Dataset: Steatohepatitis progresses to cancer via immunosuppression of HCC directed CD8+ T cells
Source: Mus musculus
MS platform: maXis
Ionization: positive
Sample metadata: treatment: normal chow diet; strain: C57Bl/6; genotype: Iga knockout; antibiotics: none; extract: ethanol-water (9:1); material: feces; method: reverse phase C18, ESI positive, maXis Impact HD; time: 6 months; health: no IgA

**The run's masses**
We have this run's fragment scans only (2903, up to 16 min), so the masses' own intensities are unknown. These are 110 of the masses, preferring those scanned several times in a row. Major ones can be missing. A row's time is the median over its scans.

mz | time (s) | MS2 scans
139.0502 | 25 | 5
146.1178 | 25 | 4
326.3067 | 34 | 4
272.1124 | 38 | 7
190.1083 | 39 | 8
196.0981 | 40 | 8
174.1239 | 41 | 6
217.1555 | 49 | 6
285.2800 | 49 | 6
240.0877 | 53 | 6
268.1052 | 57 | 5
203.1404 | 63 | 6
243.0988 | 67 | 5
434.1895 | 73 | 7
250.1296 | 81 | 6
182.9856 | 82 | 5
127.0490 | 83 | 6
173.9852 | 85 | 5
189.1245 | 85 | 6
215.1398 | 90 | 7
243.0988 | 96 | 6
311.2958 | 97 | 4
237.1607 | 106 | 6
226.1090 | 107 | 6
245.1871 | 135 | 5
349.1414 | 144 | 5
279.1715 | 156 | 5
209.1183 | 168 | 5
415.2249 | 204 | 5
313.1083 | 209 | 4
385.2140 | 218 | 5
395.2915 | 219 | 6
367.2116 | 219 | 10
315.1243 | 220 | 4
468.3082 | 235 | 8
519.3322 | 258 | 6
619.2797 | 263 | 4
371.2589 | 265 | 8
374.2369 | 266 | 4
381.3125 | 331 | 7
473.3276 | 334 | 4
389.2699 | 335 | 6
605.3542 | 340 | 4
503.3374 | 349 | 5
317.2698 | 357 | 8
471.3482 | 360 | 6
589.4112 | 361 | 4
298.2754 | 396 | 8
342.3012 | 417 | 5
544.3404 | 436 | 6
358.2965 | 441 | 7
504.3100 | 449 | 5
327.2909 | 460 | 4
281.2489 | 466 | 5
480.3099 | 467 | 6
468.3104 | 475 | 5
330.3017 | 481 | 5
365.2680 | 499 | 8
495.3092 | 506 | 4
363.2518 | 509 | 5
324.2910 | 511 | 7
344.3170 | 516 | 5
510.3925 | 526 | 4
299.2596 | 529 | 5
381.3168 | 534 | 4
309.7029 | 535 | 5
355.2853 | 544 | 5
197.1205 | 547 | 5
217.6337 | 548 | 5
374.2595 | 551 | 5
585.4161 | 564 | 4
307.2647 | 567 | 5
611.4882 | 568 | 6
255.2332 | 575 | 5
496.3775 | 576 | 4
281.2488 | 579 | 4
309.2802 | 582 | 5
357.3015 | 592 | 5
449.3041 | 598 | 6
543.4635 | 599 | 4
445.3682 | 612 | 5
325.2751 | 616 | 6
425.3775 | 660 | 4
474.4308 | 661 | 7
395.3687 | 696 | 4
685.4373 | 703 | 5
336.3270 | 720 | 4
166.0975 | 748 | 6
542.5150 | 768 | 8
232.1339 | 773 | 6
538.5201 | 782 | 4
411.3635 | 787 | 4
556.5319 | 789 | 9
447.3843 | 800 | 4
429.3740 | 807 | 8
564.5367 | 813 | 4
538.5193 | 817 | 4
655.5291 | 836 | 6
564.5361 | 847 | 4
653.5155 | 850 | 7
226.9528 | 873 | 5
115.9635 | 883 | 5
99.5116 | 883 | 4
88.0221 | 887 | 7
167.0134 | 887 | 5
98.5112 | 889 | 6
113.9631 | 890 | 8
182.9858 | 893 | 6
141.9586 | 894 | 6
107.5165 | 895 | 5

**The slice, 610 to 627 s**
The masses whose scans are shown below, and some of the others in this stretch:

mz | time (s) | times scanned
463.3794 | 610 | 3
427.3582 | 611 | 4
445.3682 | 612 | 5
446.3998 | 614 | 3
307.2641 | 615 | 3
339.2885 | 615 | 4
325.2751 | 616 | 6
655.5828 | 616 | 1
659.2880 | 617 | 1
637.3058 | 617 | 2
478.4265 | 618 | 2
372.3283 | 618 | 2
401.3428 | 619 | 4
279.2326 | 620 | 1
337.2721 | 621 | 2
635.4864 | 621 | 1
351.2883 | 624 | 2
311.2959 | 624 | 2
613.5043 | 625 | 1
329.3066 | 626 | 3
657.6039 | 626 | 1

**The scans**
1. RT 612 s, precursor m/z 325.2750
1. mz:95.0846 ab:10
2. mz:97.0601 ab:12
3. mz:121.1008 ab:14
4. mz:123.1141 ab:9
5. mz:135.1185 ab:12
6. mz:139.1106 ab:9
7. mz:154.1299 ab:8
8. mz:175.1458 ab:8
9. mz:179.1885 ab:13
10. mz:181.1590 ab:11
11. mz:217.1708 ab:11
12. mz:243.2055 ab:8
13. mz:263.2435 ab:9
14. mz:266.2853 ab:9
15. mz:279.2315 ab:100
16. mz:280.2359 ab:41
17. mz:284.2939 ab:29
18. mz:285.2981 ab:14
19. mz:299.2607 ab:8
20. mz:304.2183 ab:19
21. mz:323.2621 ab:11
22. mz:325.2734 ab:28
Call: Best ion formula, uncertain: C20H37O3+.

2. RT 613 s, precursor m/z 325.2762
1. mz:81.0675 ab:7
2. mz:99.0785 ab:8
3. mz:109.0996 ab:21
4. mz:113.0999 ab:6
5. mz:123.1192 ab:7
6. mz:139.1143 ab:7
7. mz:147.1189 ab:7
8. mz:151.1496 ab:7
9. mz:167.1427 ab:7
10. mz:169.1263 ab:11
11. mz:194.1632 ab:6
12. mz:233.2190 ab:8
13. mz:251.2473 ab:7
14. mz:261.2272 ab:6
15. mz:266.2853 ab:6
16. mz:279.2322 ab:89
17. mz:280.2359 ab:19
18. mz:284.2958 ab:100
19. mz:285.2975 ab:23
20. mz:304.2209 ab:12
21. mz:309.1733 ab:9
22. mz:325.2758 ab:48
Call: Ion formula C20H37O3+; adduct and structure open. A better scan would help confirm this. Much of the strong signal is not assigned to this ion.

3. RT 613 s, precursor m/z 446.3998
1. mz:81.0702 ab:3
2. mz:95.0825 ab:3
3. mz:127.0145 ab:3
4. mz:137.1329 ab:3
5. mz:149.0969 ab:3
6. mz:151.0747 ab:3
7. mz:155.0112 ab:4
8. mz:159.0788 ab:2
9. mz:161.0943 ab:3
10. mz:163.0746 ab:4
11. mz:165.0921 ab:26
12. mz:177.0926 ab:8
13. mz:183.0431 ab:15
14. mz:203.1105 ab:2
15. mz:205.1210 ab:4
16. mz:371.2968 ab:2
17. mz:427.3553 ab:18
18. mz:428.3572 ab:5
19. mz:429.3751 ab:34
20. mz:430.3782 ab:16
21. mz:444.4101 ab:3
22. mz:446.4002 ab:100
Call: Best ion formula, uncertain: C29H52NO2+. A better scan would help confirm this.

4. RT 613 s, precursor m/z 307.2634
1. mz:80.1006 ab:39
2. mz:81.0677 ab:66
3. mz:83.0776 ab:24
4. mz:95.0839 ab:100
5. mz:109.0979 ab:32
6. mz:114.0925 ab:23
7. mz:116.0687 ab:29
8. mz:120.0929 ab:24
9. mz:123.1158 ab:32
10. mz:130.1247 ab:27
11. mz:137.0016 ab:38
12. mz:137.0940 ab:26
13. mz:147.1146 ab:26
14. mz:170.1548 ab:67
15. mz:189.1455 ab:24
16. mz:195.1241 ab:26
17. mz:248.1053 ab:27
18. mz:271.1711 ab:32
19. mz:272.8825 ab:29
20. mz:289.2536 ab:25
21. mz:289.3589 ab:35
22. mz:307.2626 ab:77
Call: Ion formula C20H35O2+; adduct and structure open. A better scan would help confirm this. Much of the strong signal is not assigned to this ion.

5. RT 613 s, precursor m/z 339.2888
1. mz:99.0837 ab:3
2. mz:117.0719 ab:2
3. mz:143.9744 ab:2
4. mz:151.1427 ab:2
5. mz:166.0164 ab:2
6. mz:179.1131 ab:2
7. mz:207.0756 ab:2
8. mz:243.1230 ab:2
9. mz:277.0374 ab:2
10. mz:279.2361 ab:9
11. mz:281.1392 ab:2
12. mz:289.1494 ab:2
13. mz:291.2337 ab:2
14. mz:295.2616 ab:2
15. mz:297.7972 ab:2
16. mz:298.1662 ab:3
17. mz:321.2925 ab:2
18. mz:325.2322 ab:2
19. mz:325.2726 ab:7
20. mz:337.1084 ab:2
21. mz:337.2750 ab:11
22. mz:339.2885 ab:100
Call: Best ion formula, uncertain: C21H39O3+. A better scan would help confirm this.

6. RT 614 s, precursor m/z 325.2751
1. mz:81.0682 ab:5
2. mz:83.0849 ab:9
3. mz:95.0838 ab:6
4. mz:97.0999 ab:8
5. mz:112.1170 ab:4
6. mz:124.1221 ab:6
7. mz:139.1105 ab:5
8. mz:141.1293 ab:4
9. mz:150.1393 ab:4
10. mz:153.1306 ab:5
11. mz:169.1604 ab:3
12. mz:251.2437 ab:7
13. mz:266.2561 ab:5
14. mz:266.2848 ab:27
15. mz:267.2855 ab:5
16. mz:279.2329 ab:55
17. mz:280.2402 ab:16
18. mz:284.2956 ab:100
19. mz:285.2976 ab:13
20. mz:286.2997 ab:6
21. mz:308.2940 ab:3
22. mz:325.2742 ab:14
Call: Best ion formula, uncertain: C20H37O3+. A better scan would help confirm this. Much of the strong signal is not assigned to this ion.

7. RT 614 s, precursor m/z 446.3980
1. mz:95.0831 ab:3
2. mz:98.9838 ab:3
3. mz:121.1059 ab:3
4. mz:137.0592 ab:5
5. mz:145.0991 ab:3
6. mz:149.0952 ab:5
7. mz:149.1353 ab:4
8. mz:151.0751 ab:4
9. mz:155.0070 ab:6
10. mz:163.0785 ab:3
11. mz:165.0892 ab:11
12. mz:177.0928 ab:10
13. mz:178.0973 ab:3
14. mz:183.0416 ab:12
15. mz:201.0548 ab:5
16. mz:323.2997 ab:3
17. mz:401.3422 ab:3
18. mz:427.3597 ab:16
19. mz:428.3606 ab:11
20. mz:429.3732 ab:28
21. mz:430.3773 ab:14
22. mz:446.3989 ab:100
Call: Formula: undetermined. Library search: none.

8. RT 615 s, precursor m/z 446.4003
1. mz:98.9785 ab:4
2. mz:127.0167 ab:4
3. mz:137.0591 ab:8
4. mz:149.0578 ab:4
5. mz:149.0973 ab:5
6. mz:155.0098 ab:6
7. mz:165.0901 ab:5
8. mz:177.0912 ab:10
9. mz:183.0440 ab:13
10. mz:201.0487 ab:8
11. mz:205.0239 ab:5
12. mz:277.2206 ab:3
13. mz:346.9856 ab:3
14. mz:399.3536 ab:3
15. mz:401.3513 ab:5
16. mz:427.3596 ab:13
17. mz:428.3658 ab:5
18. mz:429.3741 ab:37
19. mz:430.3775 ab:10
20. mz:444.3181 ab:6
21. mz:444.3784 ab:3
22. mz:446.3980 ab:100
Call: Best ion formula, uncertain: C29H52NO2+.

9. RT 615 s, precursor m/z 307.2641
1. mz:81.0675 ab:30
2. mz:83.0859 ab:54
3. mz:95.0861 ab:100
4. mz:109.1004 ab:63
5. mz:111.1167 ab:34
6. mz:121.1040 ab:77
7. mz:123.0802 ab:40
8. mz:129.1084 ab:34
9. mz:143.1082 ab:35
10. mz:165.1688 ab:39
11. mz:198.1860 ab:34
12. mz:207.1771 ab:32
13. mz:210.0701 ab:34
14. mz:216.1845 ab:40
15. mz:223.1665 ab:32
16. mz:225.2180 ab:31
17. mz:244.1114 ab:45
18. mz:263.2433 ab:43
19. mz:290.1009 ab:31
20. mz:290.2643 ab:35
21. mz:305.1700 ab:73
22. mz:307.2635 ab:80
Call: Ion formula C20H35O2+; adduct and structure open. Much of the strong signal is not assigned to this ion.

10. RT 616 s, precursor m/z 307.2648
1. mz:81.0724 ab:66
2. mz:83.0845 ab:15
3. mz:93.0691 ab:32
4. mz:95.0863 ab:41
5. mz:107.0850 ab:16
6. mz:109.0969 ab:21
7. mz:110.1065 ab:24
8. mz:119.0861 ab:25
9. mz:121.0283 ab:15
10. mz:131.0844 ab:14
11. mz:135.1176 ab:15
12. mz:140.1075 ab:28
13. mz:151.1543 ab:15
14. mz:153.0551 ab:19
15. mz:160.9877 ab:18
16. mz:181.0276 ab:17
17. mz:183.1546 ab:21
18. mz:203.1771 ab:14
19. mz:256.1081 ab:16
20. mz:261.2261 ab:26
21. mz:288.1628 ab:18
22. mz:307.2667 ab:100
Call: Small ions: 107.0850 C8H11+, 93.0691 C7H9+. Formula: undetermined. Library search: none.

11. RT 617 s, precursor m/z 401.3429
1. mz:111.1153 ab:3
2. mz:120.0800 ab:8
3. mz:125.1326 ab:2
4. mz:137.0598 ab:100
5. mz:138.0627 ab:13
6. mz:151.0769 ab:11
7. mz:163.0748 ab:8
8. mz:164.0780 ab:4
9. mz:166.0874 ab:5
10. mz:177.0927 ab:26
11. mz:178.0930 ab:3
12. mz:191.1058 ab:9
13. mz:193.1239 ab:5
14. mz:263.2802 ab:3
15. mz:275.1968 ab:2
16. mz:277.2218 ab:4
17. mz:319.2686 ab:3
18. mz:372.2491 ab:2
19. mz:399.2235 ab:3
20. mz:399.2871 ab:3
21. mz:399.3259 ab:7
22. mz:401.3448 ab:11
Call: Ion formula C27H45O2+; adduct and structure open. A better scan would help confirm this. Confidence 0.96.
Peak formulas, by exact mass: 137.0598 C8H9O2+; 163.0748 C10H11O2+; 191.1058 C12H15O2+; 401.3448 precursor

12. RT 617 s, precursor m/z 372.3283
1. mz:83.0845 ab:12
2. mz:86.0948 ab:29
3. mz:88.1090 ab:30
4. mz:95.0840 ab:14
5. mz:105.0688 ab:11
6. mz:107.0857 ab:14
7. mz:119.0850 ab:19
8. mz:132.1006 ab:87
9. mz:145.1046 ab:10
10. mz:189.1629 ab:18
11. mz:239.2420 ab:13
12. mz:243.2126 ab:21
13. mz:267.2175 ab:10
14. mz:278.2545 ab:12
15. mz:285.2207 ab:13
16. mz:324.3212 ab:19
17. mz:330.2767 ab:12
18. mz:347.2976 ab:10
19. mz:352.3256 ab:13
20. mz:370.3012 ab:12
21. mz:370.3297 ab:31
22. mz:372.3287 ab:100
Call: Small ions: 119.0850 C9H11+, 107.0857 C8H11+. Formula: undetermined. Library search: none.

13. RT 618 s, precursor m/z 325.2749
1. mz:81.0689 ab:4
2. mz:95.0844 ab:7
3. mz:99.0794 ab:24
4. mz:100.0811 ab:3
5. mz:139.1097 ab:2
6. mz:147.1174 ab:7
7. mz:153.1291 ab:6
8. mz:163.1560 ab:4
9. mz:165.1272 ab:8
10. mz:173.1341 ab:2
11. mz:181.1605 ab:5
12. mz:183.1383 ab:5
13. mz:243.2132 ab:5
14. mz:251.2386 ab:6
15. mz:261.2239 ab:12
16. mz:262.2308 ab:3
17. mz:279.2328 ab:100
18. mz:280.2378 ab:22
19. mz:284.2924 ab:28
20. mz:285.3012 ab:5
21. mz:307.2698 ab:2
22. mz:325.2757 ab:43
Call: Ion formula C20H37O3+; adduct and structure open. A better scan would help confirm this.

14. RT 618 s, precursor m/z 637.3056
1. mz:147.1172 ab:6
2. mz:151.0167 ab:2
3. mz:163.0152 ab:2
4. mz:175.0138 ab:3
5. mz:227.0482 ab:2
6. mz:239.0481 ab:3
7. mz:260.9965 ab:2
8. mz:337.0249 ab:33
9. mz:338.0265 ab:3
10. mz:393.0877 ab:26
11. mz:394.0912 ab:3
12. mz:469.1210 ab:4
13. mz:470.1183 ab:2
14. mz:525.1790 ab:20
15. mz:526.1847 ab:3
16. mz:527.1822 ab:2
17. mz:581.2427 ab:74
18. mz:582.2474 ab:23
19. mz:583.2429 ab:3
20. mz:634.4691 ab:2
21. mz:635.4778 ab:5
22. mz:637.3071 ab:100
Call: Best ion formula, uncertain: C33H51O8P2+. Confidence 0.58.
Structure candidates for C33H50O8P2 [M+H]+, most likely first: CC(C)(C)c1ccc(OP2(=O)OCC3(CO2)COP(=O)(Oc2ccc(C(C)(C)C)cc2C(C)(C)C)OC3)c(C(C)(C)C)c1 (0.47); none of these (0.53)
Peak formulas, by exact mass: 147.1172 C11H15+; 337.0249 C18H10O5P+; 525.1790 C25H35O8P2+ loss of C8H16; 581.2427 C29H43O8P2+ loss of C4H8; 637.3071 precursor

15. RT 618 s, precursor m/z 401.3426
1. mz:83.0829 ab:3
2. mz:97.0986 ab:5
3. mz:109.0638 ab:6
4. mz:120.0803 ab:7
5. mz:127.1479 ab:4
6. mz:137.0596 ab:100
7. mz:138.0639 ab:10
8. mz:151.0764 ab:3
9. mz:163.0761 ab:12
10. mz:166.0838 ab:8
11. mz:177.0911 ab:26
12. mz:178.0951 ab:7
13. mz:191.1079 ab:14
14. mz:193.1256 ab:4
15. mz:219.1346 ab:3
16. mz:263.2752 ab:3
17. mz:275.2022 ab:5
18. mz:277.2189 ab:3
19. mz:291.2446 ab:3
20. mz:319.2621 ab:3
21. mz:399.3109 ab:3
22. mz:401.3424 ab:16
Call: Ion formula C27H45O2+; adduct and structure open. A better scan would help confirm this. Confidence 0.96.
Peak formulas, by exact mass: 109.0638 C7H9O+; 137.0596 C8H9O2+; 163.0761 C10H11O2+; 177.0911 C11H13O2+; 401.3424 precursor

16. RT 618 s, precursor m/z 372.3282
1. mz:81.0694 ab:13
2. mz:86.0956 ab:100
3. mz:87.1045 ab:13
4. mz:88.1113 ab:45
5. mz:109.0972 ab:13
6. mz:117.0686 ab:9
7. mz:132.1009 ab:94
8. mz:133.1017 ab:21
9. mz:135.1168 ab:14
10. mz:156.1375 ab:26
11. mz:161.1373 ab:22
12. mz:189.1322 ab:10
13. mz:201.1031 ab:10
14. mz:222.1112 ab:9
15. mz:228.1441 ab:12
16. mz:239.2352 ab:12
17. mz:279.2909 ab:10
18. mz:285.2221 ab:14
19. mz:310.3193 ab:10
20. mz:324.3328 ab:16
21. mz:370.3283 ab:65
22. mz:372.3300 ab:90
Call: Small ions: 135.1168 C10H15+, 88.1113 C5H14N+, 86.0956 C5H12N+, 81.0694 C6H9+. Commonly read as 86.0956 (leucine or isoleucine immonium), though other structures fit. Formula: undetermined. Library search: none.

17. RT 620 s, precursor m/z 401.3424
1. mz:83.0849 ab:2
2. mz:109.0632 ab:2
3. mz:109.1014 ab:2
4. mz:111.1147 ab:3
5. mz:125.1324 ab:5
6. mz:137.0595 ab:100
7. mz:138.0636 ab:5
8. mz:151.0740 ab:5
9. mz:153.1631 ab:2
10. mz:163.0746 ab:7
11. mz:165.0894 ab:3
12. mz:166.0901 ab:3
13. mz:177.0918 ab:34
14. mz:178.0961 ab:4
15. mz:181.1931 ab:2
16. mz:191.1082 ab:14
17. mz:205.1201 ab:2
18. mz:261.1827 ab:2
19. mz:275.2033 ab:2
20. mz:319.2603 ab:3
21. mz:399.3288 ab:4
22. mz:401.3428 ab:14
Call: Ion formula C27H45O2+; adduct and structure open. A better scan would help confirm this. Confidence 0.96.
Peak formulas, by exact mass: 125.1324 C9H17+; 137.0595 C8H9O2+; 163.0746 C10H11O2+; 401.3428 precursor

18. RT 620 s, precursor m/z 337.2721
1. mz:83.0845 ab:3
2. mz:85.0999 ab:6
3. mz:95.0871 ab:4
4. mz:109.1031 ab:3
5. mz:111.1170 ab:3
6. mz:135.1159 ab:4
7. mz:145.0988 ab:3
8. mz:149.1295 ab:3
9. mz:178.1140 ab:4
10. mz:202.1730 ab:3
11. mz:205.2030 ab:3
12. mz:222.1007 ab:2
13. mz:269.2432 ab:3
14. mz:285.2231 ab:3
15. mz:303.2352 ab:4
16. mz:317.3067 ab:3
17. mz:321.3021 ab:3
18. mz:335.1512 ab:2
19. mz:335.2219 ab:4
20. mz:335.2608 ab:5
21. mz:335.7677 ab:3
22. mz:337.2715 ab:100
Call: Small ions: 111.1170 C8H15+. Formula: undetermined. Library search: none.

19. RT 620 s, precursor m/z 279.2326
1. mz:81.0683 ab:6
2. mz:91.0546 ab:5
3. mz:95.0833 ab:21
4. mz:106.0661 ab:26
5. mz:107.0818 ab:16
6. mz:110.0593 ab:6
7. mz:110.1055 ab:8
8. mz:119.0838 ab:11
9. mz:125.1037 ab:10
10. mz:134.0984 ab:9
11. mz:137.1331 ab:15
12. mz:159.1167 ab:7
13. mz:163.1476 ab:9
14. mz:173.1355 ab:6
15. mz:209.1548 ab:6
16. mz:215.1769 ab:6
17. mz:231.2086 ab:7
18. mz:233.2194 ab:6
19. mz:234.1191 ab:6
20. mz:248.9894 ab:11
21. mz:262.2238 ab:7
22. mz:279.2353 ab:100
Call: Small ions: 163.1476 C12H19+, 91.0546 C7H7+. Commonly read as 91.0546 (benzyl or tropylium), though other structures fit. Formula: undetermined. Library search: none.

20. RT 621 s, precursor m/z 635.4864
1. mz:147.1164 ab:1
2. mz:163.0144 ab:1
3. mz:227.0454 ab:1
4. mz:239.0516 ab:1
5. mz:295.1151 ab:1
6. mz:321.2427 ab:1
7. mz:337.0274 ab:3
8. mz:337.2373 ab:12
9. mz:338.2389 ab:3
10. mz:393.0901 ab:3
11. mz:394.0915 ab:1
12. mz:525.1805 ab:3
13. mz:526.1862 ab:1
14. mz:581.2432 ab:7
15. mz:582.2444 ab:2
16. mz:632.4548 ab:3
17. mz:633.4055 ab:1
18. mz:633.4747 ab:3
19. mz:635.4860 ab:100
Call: Best ion formula, uncertain: C36H68NaO7+.

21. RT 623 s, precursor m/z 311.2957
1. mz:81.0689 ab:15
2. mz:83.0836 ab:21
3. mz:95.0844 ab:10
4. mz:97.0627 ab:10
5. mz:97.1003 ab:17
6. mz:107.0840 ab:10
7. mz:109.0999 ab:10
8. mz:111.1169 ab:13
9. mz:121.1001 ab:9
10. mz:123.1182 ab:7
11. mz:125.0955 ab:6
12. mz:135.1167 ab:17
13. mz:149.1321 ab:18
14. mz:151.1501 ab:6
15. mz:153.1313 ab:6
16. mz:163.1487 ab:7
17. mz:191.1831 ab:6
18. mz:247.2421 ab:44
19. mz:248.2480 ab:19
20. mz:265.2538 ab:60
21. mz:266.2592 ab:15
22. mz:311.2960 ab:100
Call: Small ions: 111.1169 C8H15+. Formula: undetermined. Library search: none.

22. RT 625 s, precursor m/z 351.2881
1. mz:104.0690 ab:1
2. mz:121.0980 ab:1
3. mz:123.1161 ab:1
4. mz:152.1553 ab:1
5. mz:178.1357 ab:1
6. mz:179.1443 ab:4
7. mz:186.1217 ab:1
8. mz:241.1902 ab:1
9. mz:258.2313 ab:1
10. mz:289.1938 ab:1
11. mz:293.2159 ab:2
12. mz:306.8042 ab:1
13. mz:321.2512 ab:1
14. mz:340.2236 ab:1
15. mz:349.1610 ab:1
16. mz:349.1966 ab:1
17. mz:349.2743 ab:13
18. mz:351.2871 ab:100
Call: Ion formula C20H40NaO3+; adduct and structure open. Another ion of the same compound would help confirm this.

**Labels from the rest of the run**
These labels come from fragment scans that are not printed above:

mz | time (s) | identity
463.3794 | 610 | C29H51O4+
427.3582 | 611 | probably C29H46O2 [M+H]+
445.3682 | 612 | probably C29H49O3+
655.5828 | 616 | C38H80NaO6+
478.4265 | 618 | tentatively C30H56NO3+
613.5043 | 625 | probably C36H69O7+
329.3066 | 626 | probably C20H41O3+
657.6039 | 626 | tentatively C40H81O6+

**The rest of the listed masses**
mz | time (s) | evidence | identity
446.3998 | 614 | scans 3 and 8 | tentatively C29H52NO2+
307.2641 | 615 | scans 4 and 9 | probably C20H35O2+ (the spectrum may be mixed)
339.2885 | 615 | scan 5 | tentatively C21H39O3+
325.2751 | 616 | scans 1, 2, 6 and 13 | tentatively C20H37O3+
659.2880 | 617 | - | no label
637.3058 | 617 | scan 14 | tentatively C33H51O8P2+
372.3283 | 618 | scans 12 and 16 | no label
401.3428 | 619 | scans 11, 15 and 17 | probably C27H45O2+
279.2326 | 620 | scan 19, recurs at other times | no label (perhaps background, or a peak's tail)
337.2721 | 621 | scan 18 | no label
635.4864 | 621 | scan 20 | tentatively C36H68NaO7+
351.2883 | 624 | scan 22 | probably C20H40NaO3+
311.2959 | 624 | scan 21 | no label